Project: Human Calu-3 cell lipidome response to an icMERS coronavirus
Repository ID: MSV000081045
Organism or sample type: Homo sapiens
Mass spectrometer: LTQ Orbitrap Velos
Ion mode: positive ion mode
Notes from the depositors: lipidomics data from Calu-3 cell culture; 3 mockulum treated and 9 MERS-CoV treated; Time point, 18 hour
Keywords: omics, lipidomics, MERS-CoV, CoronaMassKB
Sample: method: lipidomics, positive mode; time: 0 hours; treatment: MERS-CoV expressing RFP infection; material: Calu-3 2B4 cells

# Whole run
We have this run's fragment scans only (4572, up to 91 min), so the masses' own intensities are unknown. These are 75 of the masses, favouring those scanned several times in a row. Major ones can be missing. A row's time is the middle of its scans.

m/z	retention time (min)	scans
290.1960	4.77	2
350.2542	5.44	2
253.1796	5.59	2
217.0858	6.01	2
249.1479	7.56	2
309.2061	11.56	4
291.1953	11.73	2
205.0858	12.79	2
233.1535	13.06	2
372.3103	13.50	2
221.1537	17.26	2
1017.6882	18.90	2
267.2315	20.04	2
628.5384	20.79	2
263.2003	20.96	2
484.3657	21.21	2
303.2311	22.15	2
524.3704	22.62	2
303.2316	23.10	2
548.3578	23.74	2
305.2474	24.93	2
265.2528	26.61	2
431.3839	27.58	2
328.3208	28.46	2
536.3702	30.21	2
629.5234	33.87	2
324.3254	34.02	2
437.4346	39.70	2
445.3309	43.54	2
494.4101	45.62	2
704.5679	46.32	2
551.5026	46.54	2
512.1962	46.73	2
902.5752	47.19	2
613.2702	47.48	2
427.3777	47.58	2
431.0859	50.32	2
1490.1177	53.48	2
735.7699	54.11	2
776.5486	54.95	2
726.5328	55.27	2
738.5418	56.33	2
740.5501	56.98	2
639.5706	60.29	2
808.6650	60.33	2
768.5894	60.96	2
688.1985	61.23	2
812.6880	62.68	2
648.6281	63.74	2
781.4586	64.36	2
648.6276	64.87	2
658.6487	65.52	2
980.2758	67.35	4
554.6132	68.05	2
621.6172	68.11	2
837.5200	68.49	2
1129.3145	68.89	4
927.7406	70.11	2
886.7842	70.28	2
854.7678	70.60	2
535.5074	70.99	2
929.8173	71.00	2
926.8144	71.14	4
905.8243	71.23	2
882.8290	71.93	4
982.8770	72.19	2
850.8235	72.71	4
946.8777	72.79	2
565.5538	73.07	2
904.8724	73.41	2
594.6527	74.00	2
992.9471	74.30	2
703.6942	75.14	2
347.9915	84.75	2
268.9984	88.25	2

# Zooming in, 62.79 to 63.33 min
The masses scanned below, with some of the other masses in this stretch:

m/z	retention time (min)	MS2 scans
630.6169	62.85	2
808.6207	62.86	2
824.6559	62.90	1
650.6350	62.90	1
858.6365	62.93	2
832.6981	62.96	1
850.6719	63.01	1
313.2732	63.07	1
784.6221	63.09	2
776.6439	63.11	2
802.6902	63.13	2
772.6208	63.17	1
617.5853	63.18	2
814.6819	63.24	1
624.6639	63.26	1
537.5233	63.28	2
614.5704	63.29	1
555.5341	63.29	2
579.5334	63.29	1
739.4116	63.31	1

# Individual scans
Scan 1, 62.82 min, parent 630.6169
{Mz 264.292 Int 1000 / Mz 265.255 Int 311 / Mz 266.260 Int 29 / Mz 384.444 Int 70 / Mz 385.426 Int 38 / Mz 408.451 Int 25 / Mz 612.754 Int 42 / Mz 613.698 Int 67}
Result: Ion formula C42H80NO2+; adduct and structure open. This scan alone may not settle the call.

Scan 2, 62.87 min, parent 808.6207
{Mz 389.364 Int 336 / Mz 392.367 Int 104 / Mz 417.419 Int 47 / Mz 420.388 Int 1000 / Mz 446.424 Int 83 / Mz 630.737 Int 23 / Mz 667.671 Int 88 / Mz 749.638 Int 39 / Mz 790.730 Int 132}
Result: Ion formula C47H87NO7P+; adduct and structure open. Likely class: Glycerophospholipids. This scan alone may not settle the call.
Assigned peaks:
- m/z 389.364 C26H47NO+•

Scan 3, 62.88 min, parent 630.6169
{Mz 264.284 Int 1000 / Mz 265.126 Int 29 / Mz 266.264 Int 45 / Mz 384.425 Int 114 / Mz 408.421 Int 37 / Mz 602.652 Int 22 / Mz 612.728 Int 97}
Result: Ion formula probably C42H80NO2+. This scan alone may not settle the call. Some main peaks are unassigned, so the spectrum may be mixed.

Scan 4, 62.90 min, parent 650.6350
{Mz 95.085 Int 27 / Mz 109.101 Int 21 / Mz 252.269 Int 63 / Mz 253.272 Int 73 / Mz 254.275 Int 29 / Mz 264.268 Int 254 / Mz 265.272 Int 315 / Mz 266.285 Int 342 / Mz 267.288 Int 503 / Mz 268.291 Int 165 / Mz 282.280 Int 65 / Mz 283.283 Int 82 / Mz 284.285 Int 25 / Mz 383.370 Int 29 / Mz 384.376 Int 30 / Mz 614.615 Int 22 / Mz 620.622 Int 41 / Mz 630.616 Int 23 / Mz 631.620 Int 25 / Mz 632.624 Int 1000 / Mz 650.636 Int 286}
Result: Ion formula C42H82NO3+; adduct and structure open. The selected precursor is its M+2 isotope peak.

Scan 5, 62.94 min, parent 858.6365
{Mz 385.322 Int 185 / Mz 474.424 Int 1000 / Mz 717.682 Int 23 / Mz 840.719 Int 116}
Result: Ion formula C51H89NO7P+; adduct and structure open. Likely class: Glycerophospholipids. This scan alone may not settle the call.

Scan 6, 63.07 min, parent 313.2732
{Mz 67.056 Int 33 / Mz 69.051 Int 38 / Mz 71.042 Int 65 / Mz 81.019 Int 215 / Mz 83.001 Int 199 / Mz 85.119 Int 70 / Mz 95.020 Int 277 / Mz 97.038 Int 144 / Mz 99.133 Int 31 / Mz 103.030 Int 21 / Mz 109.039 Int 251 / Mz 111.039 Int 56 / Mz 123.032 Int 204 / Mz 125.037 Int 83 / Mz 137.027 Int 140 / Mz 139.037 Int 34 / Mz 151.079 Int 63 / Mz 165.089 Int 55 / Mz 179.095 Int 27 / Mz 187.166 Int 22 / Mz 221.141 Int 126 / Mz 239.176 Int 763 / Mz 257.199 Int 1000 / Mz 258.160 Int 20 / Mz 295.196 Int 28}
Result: Ion formula probably C19H37O3+. This scan alone may not settle the call.

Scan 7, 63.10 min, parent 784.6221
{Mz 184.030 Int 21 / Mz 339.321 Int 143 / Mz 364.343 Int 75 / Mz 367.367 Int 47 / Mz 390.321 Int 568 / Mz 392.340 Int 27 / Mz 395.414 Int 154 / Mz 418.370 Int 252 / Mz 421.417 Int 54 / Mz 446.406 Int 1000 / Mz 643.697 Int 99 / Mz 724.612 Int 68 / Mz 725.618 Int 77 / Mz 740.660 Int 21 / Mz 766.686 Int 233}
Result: Ion formula probably C45H87NO7P+. This scan alone may not settle the call.

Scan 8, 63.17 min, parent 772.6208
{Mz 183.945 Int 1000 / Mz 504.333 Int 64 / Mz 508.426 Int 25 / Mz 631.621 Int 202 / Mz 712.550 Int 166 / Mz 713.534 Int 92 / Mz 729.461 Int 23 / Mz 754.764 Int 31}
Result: Ion formula probably C44H87NO7P+. Some main peaks are unassigned, so the spectrum may be mixed.

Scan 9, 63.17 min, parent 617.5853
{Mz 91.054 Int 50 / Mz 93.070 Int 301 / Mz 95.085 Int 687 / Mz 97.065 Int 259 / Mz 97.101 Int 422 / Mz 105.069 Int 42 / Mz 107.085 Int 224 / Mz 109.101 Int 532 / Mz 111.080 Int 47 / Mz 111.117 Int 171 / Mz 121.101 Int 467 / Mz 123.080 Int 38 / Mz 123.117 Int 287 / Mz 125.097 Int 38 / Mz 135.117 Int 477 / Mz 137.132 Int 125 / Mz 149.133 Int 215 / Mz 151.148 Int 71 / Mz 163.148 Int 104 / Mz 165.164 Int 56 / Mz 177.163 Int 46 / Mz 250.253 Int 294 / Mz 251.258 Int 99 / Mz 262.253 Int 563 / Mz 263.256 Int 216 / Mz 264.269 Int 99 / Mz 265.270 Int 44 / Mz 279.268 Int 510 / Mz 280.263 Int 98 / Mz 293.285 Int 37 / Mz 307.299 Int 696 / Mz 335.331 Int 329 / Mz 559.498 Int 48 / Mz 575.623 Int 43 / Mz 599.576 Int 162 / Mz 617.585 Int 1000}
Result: Ion formula probably C41H77O3+. This scan alone may not settle the call.
Assigned peaks:
- m/z 91.054 C7H7+
- m/z 93.070 C7H9+
- m/z 95.085 C7H11+
- m/z 97.065 C6H9O+
- m/z 97.101 C7H13+
- m/z 105.069 C8H9+
- m/z 107.085 C8H11+
- m/z 109.101 C8H13+
- m/z 111.080 C7H11O+
- m/z 111.117 C8H15+
- m/z 121.101 C9H13+
- m/z 123.080 C8H11O+
- m/z 123.117 C9H15+
- m/z 125.097 C8H13O+
- m/z 135.117 C10H15+
- m/z 137.132 C10H17+
- m/z 149.133 C11H17+
- m/z 151.148 C11H19+
- m/z 163.148 C12H19+
- m/z 165.164 C12H21+
- m/z 279.268 C19H35O+
- m/z 293.285 C20H37O+
- m/z 307.299 C21H39O+
- m/z 335.331 C23H43O+
- m/z 599.576 C41H75O2+ (H2O lost)
- m/z 617.585 C41H77O3+ precursor

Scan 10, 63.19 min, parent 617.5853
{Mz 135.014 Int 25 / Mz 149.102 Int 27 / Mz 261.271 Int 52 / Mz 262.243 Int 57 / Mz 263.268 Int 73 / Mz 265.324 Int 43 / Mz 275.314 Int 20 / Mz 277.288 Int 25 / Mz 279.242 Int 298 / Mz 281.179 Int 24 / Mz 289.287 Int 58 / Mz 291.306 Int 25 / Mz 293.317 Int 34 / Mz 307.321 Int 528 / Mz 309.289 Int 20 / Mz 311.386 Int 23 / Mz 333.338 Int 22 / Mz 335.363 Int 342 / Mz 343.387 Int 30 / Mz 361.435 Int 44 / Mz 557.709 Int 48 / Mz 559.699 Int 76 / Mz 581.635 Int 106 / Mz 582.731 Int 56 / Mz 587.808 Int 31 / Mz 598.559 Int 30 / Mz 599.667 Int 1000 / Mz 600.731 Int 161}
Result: Ion formula probably C41H77O3+. This scan alone may not settle the call. Some main peaks are unassigned, so the spectrum may be mixed.

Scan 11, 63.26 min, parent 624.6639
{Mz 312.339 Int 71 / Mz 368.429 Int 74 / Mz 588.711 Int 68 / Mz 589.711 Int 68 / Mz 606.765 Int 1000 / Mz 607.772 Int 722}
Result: Ion formula C41H86NO2+; adduct and structure open. This scan alone may not settle the call.

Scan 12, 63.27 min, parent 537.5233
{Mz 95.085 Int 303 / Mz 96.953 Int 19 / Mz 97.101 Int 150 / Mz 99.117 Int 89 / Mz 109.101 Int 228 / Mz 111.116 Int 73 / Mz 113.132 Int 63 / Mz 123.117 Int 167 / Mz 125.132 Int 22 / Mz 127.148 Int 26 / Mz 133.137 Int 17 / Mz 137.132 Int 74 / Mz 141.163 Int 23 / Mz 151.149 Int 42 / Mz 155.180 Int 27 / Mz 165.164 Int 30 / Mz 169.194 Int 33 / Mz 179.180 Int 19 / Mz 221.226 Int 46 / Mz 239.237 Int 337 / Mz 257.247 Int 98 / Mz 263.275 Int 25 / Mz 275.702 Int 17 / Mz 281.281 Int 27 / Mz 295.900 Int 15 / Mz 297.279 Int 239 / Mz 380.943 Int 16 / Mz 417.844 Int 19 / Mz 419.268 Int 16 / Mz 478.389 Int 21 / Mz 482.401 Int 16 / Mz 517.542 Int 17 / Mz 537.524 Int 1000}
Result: Ion formula probably C35H69O3+. This ion alone may not settle the call.
Assigned peaks:
- m/z 95.085 C7H11+
- m/z 97.101 C7H13+
- m/z 99.117 C7H15+
- m/z 109.101 C8H13+
- m/z 111.116 C8H15+
- m/z 113.132 C8H17+
- m/z 123.117 C9H15+
- m/z 125.132 C9H17+
- m/z 127.148 C9H19+
- m/z 137.132 C10H17+
- m/z 141.163 C10H21+
- m/z 151.149 C11H19+
- m/z 155.180 C11H23+
- m/z 165.164 C12H21+
- m/z 169.194 C12H25+
- m/z 179.180 C13H23+
- m/z 221.226 C16H29+
- m/z 239.237 C16H31O+
- m/z 257.247 C16H33O2+
- m/z 297.279 C19H37O2+
- m/z 537.524 C35H69O3+ precursor

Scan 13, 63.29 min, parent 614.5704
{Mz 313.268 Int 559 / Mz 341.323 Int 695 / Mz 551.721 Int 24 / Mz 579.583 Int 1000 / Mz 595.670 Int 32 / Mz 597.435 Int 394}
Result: Ion formula probably C37H76NO5+. This scan alone may not settle the call. Some main peaks are unassigned, so the spectrum may be mixed.

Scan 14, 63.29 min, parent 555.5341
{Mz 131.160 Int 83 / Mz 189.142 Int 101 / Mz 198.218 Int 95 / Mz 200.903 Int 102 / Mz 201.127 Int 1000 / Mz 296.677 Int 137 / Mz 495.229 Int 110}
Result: Ion formula probably C35H71O4+. This scan alone may not settle the call.

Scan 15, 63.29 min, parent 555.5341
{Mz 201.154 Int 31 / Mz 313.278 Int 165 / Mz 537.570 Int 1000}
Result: Ion formula probably C35H71O4+. This scan alone may not settle the call. Some main peaks are unassigned, so the spectrum may be mixed.

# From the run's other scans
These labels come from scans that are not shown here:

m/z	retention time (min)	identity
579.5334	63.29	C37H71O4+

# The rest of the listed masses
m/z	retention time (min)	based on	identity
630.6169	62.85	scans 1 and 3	probably C42H80NO2+
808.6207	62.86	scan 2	probably C47H87NO7P+
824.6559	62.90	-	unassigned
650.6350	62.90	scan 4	perhaps an isotope peak of C42H82NO3+
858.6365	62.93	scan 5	probably C51H89NO7P+
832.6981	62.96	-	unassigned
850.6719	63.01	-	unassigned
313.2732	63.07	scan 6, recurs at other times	tentatively C19H37O3+ (perhaps background, or a peak's tail)
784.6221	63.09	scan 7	tentatively C45H87NO7P+
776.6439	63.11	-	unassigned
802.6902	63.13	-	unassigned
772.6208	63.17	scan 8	tentatively C44H87NO7P+ (the spectrum may be mixed)
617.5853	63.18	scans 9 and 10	tentatively C41H77O3+
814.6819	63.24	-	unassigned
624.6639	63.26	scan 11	probably C41H86NO2+
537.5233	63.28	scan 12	tentatively C35H69O3+
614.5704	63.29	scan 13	tentatively C37H76NO5+ (the spectrum may be mixed)
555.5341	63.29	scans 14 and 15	tentatively C35H71O4+
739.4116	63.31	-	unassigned